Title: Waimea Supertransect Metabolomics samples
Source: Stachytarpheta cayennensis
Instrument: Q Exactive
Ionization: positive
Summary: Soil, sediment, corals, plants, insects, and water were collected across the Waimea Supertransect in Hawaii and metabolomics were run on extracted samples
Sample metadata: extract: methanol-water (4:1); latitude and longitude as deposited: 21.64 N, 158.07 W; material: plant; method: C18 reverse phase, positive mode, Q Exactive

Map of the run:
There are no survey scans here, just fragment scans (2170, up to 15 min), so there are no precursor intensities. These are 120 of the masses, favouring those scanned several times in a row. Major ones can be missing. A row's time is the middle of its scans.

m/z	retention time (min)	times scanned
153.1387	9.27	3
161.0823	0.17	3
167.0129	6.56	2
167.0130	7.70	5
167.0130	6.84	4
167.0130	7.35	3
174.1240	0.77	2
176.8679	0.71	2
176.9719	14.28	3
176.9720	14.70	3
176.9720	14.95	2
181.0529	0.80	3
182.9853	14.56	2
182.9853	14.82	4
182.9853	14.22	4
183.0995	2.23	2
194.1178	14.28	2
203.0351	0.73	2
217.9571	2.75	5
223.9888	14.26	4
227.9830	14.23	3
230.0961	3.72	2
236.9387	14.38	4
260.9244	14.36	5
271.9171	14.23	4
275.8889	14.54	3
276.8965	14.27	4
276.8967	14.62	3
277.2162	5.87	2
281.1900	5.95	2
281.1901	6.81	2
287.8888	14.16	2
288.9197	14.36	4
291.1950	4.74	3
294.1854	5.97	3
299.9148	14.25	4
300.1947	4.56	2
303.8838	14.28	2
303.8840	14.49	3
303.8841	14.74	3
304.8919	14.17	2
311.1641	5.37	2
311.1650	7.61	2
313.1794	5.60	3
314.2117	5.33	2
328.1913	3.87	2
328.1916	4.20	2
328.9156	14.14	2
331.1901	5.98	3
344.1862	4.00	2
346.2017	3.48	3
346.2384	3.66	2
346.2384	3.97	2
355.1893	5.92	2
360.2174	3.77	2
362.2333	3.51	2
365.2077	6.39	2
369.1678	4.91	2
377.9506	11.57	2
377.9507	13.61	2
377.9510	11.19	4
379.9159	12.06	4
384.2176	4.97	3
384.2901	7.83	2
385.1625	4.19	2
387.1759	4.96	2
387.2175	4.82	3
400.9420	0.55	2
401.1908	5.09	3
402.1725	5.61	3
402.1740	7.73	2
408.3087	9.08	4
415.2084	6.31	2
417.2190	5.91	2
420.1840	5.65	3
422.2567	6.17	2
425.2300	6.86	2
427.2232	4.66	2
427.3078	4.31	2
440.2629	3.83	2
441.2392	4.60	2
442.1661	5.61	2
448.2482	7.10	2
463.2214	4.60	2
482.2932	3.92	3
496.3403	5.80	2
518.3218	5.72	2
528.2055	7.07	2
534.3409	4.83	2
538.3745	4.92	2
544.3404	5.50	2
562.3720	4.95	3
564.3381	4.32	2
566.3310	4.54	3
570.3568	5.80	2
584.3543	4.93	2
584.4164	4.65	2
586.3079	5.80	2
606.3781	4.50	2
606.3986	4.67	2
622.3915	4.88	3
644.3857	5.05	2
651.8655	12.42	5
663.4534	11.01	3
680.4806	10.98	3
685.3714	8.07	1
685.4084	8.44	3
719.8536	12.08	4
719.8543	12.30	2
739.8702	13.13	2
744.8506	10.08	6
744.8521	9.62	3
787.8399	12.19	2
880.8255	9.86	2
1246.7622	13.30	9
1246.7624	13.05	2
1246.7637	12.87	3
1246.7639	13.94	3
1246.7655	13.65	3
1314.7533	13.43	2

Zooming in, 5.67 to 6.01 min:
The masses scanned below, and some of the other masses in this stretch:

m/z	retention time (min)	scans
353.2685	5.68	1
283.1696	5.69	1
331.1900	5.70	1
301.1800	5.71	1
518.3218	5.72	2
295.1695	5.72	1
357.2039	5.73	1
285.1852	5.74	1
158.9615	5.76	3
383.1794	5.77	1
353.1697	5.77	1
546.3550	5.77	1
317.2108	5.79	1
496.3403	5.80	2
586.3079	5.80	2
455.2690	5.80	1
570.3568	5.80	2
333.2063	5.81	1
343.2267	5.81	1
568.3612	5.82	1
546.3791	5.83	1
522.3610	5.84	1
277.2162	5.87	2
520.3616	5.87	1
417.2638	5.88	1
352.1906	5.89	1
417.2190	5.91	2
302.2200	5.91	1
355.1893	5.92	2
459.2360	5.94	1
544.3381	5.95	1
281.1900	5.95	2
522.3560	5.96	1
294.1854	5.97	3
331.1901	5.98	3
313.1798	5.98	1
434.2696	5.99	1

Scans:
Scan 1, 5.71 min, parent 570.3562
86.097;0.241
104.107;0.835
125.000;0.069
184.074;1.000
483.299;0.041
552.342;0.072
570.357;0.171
LPC 22:5, C30H52NO7P, [M+H]+; lysophosphatidylcholine by its class-specific fragments. Double-bond position and branching are not determined.
Annotated peaks: 86.097: C5H12N+; 104.107: C5H14NO+; 125.000: C2H6O4P+; 184.074: C5H15NO4P+; 570.357: precursor

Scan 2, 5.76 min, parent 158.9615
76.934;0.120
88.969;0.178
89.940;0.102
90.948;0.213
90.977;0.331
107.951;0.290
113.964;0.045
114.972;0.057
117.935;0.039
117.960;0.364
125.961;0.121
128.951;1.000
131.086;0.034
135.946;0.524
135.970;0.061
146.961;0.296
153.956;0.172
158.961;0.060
Reads as salt cluster ion.

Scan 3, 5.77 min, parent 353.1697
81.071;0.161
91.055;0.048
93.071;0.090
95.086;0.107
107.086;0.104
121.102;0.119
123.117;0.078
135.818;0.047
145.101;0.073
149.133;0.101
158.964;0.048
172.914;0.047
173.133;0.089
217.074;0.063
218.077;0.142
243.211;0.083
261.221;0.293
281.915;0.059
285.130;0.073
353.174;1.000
Small ions: 173.133 C13H17+, 149.133 C11H17+, 123.117 C9H15+, 121.102 C9H13+, 107.086 C8H11+, 95.086 C7H11+, 93.071 C7H9+, 91.055 C7H7+, 81.071 C6H9+.

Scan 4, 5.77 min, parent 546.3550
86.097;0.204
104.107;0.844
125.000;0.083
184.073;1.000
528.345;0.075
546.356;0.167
Fragments are those of a lysophosphatidylcholine. Mass fits LPC 20:3, C28H52NO7P, as [M+H]+.
Annotated peaks: 86.097: C5H12N+; 104.107: C5H14NO+; 125.000: C2H6O4P+; 184.073: C5H15NO4P+; 528.345: C28H51NO6P+ (loss of H2O); 546.356: precursor

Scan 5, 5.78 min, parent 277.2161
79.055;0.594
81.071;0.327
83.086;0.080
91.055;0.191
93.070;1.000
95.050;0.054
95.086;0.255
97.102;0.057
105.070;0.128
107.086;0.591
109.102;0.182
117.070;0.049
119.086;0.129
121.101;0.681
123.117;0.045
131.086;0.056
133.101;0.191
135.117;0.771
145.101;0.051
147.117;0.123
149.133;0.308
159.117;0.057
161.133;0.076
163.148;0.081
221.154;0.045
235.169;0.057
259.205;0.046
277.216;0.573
Composition C18H29O2+; not identified further.
Annotated peaks: 79.055: C6H7+ (loss of C12H22O2); 81.071: C6H9+ (loss of C12H20O2); 83.086: C6H11+ (loss of C12H18O2); 91.055: C7H7+ (loss of C11H22O2); 93.070: C7H9+ (loss of C11H20O2); 95.050: C6H7O+ (loss of C12H22O); 95.086: C7H11+ (loss of C11H18O2); 97.102: C7H13+ (loss of C11H16O2); 105.070: C8H9+ (loss of C10H20O2); 107.086: C8H11+ (loss of C10H18O2); 109.102: C8H13+ (loss of C10H16O2); 117.070: C9H9+ (loss of C9H20O2); 119.086: C9H11+ (loss of C9H18O2); 121.101: C9H13+ (loss of C9H16O2); 123.117: C9H15+ (loss of C9H14O2); 131.086: C10H11+ (loss of C8H18O2); 133.101: C10H13+ (loss of C8H16O2); 135.117: C10H15+ (loss of C8H14O2); 145.101: C11H13+ (loss of C7H16O2); 147.117: C11H15+ (loss of C7H14O2); 149.133: C11H17+ (loss of C7H12O2); 159.117: C12H15+ (loss of C6H14O2); 161.133: C12H17+ (loss of C6H12O2); 163.148: C12H19+ (loss of C6H10O2); 221.154: C14H21O2+ (loss of C4H8); 235.169: C15H23O2+ (loss of C3H6); 277.216: precursor

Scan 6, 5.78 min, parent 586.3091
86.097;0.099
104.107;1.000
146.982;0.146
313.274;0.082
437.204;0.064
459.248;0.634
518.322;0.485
Small ions: 104.107 C5H14NO+, 86.097 C5H12N+.

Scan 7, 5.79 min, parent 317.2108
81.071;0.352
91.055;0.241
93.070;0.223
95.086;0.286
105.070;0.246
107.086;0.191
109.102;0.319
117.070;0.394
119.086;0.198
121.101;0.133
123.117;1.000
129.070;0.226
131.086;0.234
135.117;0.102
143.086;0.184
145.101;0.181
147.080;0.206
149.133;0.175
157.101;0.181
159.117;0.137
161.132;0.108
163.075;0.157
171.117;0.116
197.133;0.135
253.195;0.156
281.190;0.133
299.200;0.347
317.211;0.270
Composition C20H29O3+; not identified further.
Annotated peaks: 81.071: C6H9+; 91.055: C7H7+; 93.070: C7H9+; 95.086: C7H11+; 105.070: C8H9+; 107.086: C8H11+; 109.102: C8H13+; 117.070: C9H9+; 119.086: C9H11+ (loss of C11H18O3); 121.101: C9H13+ (loss of C11H16O3); 123.117: C9H15+ (loss of C11H14O3); 129.070: C10H9+ (loss of C10H20O3); 131.086: C10H11+ (loss of C10H18O3); 135.117: C10H15+ (loss of C10H14O3); 143.086: C11H11+ (loss of C9H18O3); 145.101: C11H13+ (loss of C9H16O3); 147.080: C10H11O+ (loss of C10H18O2); 149.133: C11H17+ (loss of C9H12O3); 157.101: C12H13+ (loss of C8H16O3); 159.117: C12H15+ (loss of C8H14O3); 161.132: C12H17+ (loss of C8H12O3); 163.075: C10H11O2+ (loss of C10H18O); 171.117: C13H15+ (loss of C7H14O3); 197.133: C15H17+ (loss of C5H12O3); 253.195: C19H25+ (loss of CH2O2 + H2O); 281.190: C20H25O+ (loss of 2 H2O); 299.200: C20H27O2+ (loss of H2O); 317.211: precursor

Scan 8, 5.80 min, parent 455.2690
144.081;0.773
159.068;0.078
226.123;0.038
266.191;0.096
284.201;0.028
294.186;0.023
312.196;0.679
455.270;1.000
Ion formula probably C30H35N2O2+.
Annotated peaks: 144.081: C10H10N+; 159.068: C10H9NO+•; 226.123: C15H16NO+; 266.191: C19H24N+ (loss of C11H11NO2); 312.196: C20H26NO2+ (loss of C10H9N); 455.270: precursor

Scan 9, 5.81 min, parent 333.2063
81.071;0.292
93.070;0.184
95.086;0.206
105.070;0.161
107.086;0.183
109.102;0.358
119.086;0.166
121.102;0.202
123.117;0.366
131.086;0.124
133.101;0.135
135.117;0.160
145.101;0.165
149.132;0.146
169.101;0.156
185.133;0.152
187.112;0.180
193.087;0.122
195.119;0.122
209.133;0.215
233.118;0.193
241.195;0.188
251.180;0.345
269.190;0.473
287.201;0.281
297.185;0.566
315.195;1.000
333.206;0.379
Composition C20H29O4+; not identified further.
Annotated peaks: 81.071: C6H9+; 93.070: C7H9+; 95.086: C7H11+; 105.070: C8H9+; 107.086: C8H11+; 109.102: C8H13+; 119.086: C9H11+; 121.102: C9H13+; 123.117: C9H15+; 131.086: C10H11+; 133.101: C10H13+; 135.117: C10H15+ (loss of C10H14O4); 145.101: C11H13+ (loss of C9H16O4); 149.132: C11H17+ (loss of C9H12O4); 169.101: C13H13+ (loss of C7H16O4); 185.133: C14H17+ (loss of C6H12O4); 187.112: C13H15O+ (loss of C7H14O3); 193.087: C11H13O3+ (loss of C9H16O); 233.118: C14H17O3+ (loss of C6H12O); 241.195: C18H25+ (loss of C2H4O4); 251.180: C19H23+; 269.190: C19H25O+ (loss of CH2O2 + H2O); 287.201: C19H27O2+ (loss of CH2O2); 297.185: C20H25O2+ (loss of 2 H2O); 315.195: C20H27O3+ (loss of H2O); 333.206: precursor

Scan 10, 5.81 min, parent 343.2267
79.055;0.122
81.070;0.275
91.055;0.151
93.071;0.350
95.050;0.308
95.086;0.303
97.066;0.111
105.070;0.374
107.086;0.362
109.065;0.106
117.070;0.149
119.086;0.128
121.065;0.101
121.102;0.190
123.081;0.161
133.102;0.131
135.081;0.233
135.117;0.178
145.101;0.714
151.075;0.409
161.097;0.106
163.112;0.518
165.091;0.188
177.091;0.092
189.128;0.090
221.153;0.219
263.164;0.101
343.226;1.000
Composition C22H31O3+; not identified further.
Annotated peaks: 79.055: C6H7+; 81.070: C6H9+; 91.055: C7H7+; 93.071: C7H9+; 95.050: C6H7O+; 95.086: C7H11+; 97.066: C6H9O+; 105.070: C8H9+; 107.086: C8H11+; 109.065: C7H9O+; 117.070: C9H9+; 119.086: C9H11+; 121.065: C8H9O+; 121.102: C9H13+; 123.081: C8H11O+; 133.102: C10H13+; 135.081: C9H11O+; 135.117: C10H15+; 145.101: C11H13+ (loss of C11H18O3); 151.075: C9H11O2+ (loss of C13H20O); 161.097: C11H13O+ (loss of C11H18O2); 163.112: C11H15O+ (loss of C11H16O2); 165.091: C10H13O2+ (loss of C12H18O); 177.091: C11H13O2+ (loss of C11H18O); 189.128: C13H17O+ (loss of C9H14O2); 221.153: C14H21O2+ (loss of C8H10O); 263.164: C16H23O3+ (loss of C6H8); 343.226: precursor

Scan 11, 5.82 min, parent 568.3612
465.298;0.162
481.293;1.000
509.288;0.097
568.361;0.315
Likely the lipid LDGTS 22:6 (C32H51NO6, [M+Na]+). Another ion of the same compound would help confirm this.
Annotated peaks: 465.298: C28H42NaO4+ (loss of C4H9NO2); 481.293: C28H42NaO5+ (loss of C4H9NO); 509.288: C29H42NaO6+ (loss of C3H9N); 568.361: precursor

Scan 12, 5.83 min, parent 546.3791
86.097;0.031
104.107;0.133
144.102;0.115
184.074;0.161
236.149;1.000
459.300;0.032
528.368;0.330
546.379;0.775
Comes out with scan 11, and together they fit one molecule, C32H51NO6, as [M+Na]+ there and [M+H]+ here. lyso-DGTS or lyso-DGTA betaine lipid; LDGTS 22:6; C32H51NO6; [M+H]+. Double-bond position and branching are not determined.
Annotated peaks: 144.102: C7H14NO2+; 236.149: C10H22NO5+; 528.368: C32H50NO5+ (loss of H2O); 546.379: precursor

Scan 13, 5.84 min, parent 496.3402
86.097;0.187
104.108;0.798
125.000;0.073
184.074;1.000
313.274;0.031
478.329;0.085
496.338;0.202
Level 3: LPC 16:0 | C24H50NO7P | [M+H]+. The spectrum gives chain length, not branching or attachment site.
Annotated peaks: 86.097: C5H12N+; 104.108: C5H14NO+; 125.000: C2H6O4P+; 184.074: C5H15NO4P+; 478.329: C24H49NO6P+ (loss of H2O); 496.338: precursor

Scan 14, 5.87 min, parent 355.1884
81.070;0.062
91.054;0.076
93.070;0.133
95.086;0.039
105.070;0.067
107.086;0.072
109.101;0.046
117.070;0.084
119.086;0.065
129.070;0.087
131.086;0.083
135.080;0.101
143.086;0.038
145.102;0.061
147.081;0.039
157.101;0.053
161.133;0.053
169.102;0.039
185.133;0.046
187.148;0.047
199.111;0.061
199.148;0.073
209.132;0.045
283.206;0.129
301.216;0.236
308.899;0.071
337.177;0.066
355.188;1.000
C20H28NaO4+; most likely C20H28O4 as [M+Na]+. No structure assigned.
Annotated peaks: 81.070: C6H9+; 91.054: C7H7+; 93.070: C7H9+; 95.086: C7H11+; 105.070: C8H9+; 107.086: C8H11+; 109.101: C8H13+; 117.070: C9H9+; 119.086: C9H11+; 129.070: C10H9+; 131.086: C10H11+; 135.080: C9H11O+; 143.086: C11H11+; 145.102: C11H13+; 147.081: C10H11O+; 157.101: C12H13+ (loss of C8H15NaO4); 161.133: C12H17+ (loss of C8H11NaO4); 169.102: C13H13+ (loss of C7H15NaO4); 185.133: C14H17+ (loss of C6H11NaO4); 187.148: C14H19+ (loss of C6H9NaO4); 199.148: C15H19+ (loss of C5H9NaO4); 355.188: precursor

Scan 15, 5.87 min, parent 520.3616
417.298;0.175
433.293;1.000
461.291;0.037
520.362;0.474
Ion formula probably C28H51NNaO6+. This scan alone may not settle the call.
Annotated peaks: 417.298: C24H42NaO4+ (loss of C4H9NO2); 433.293: C24H42NaO5+ (loss of C4H9NO); 520.362: precursor

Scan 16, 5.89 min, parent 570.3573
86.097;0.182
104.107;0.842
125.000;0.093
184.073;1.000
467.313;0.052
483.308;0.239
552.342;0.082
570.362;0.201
Fragments are those of a lysophosphatidylcholine. Mass fits LPC 22:5, C30H52NO7P, as [M+H]+. The chain is known only by its carbons and double bonds.
Annotated peaks: 86.097: C5H12N+; 104.107: C5H14NO+; 125.000: C2H6O4P+; 184.073: C5H15NO4P+; 467.313: C23H48O7P+ (loss of C7H5N); 570.362: precursor

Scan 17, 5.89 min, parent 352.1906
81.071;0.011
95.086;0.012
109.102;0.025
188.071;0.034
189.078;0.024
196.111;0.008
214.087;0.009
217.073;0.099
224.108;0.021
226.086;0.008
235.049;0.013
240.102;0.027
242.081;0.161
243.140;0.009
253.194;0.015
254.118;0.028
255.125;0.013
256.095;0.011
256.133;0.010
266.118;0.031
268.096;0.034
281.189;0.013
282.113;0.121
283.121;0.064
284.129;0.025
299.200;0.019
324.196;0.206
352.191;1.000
Composition C22H26NO3+; not identified further.
Annotated peaks: 81.071: C6H9+; 95.086: C7H11+; 109.102: C8H13+; 188.071: C11H10NO2+ (loss of C11H16O); 189.078: C11H11NO2+•; 214.087: C13H12NO2+ (loss of C9H14O); 217.073: C12H11NO3+•; 224.108: C15H14NO+ (loss of C7H12O2); 226.086: C14H12NO2+ (loss of C8H14O); 240.102: C15H14NO2+ (loss of C7H12O); 242.081: C14H12NO3+ (loss of C8H14); 254.118: C16H16NO2+ (loss of C6H10O); 256.133: C16H18NO2+ (loss of C6H8O); 266.118: C17H16NO2+ (loss of C5H10O); 282.113: C17H16NO3+ (loss of C5H10); 283.121: C17H17NO3+•; 284.129: C17H18NO3+ (loss of C5H8); 324.196: C21H26NO2+ (loss of CO); 352.191: precursor

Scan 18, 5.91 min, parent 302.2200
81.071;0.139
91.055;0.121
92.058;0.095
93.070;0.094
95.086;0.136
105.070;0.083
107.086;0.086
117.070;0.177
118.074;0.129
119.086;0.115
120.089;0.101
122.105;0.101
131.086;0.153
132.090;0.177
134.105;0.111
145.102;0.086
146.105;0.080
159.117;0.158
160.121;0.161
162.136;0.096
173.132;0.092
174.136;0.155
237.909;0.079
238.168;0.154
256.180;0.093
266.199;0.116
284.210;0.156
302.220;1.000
Composition C20H29O2+; not identified further. The selected precursor is its M+1 isotope peak.

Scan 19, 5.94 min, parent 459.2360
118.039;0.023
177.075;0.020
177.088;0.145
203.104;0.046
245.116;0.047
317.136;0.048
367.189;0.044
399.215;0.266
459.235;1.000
C24H36NaO7+; most likely C24H36O7 as [M+Na]+. No structure assigned. Likely class: Prenol lipids.
Annotated peaks: 177.088: C9H14NaO2+; 203.104: C11H16NaO2+; 245.116: C13H18NaO3+; 317.136: C16H22NaO5+ (loss of C8H14O2); 367.189: C21H28NaO4+ (loss of C3H8O3); 399.215: C22H32NaO5+ (loss of C2H4O2); 459.235: precursor

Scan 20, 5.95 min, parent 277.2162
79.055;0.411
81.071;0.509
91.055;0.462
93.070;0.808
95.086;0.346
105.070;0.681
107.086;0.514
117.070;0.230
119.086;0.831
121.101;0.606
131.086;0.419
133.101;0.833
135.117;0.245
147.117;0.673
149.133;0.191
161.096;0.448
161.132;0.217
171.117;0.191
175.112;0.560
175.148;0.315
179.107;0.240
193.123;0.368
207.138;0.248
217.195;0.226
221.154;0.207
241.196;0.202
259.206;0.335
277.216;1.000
Composition C18H29O2+; not identified further.
Annotated peaks: 79.055: C6H7+ (loss of C12H22O2); 81.071: C6H9+ (loss of C12H20O2); 91.055: C7H7+ (loss of C11H22O2); 93.070: C7H9+ (loss of C11H20O2); 95.086: C7H11+ (loss of C11H18O2); 105.070: C8H9+ (loss of C10H20O2); 107.086: C8H11+ (loss of C10H18O2); 117.070: C9H9+ (loss of C9H20O2); 119.086: C9H11+ (loss of C9H18O2); 121.101: C9H13+ (loss of C9H16O2); 131.086: C10H11+ (loss of C8H18O2); 133.101: C10H13+ (loss of C8H16O2); 135.117: C10H15+ (loss of C8H14O2); 147.117: C11H15+ (loss of C7H14O2); 149.133: C11H17+ (loss of C7H12O2); 161.096: C11H13O+ (loss of C7H16O); 161.132: C12H17+ (loss of C6H12O2); 175.112: C12H15O+ (loss of C6H14O); 175.148: C13H19+ (loss of C5H10O2); 179.107: C11H15O2+ (loss of C7H14); 193.123: C12H17O2+ (loss of C6H12); 207.138: C13H19O2+ (loss of C5H10); 217.195: C16H25+ (loss of C2H4O2); 221.154: C14H21O2+ (loss of C4H8); 241.196: C18H25+ (loss of 2 H2O); 259.206: C18H27O+ (loss of H2O); 277.216: precursor

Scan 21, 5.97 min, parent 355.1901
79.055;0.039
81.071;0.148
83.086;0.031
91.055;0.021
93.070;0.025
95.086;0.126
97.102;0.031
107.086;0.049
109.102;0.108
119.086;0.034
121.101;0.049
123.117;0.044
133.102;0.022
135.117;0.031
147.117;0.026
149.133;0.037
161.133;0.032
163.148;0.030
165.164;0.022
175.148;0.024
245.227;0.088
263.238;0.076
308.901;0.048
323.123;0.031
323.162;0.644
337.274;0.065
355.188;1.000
Small ions: 161.133 C12H17+, 149.133 C11H17+, 123.117 C9H15+, 121.101 C9H13+, 119.086 C9H11+, 109.102 C8H13+, 107.086 C8H11+, 95.086 C7H11+, 81.071 C6H9+, 79.055 C6H7+.

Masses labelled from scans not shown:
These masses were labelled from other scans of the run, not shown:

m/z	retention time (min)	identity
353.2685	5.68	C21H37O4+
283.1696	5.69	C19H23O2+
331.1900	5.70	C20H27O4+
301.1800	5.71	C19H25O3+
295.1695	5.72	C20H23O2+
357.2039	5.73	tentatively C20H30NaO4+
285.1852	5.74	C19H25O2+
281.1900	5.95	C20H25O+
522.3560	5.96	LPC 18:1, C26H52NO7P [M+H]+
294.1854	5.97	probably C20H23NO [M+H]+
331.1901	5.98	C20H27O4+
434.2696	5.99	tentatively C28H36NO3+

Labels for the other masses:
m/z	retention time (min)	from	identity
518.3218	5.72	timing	probably [M+Na]+ of the molecule that gives 496.3403 (LPC 16:0)
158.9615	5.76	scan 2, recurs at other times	probably a salt cluster ion (perhaps background, or a peak's tail)
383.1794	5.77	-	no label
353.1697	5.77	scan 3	no label
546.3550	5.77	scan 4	LPC 20:3, C28H52NO7P [M+H]+
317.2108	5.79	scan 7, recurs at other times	C20H29O3+ (perhaps background, or a peak's tail)
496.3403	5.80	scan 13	LPC 16:0, C24H50NO7P [M+H]+
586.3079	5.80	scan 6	no label
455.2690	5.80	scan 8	tentatively C30H35N2O2+
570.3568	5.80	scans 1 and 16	LPC 22:5, C30H52NO7P [M+H]+
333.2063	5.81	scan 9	C20H29O4+
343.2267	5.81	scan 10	C22H31O3+
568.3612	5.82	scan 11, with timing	probably [M+Na]+ of the molecule that gives 546.3791 (LDGTS 22:6)
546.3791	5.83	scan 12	LDGTS 22:6, C32H51NO6 [M+H]+
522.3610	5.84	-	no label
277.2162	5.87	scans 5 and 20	C18H29O2+
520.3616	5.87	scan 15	tentatively C28H51NNaO6+
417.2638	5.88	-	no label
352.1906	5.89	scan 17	C22H26NO3+
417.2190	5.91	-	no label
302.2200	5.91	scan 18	perhaps an isotope peak of C20H29O2+
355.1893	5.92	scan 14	probably C20H28O4 [M+Na]+
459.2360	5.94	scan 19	probably C24H36O7 [M+Na]+
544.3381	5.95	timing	probably [M+Na]+ of the molecule that gives 522.3560 (LPC 18:1)
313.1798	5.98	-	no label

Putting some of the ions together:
- At 5.80 min, 2 masses probably come from one molecule, LPC 16:0 (C24H50NO7P): 496.3403 [M+H]+ and 518.3218 [M+Na]+.
- At 5.83 min, 2 masses probably come from one molecule, LDGTS 22:6 (C32H51NO6): 546.3791 [M+H]+ and 568.3612 [M+Na]+.
- At 5.96 min, 2 masses probably come from one molecule, LPC 18:1 (C26H52NO7P): 522.3560 [M+H]+ and 544.3381 [M+Na]+.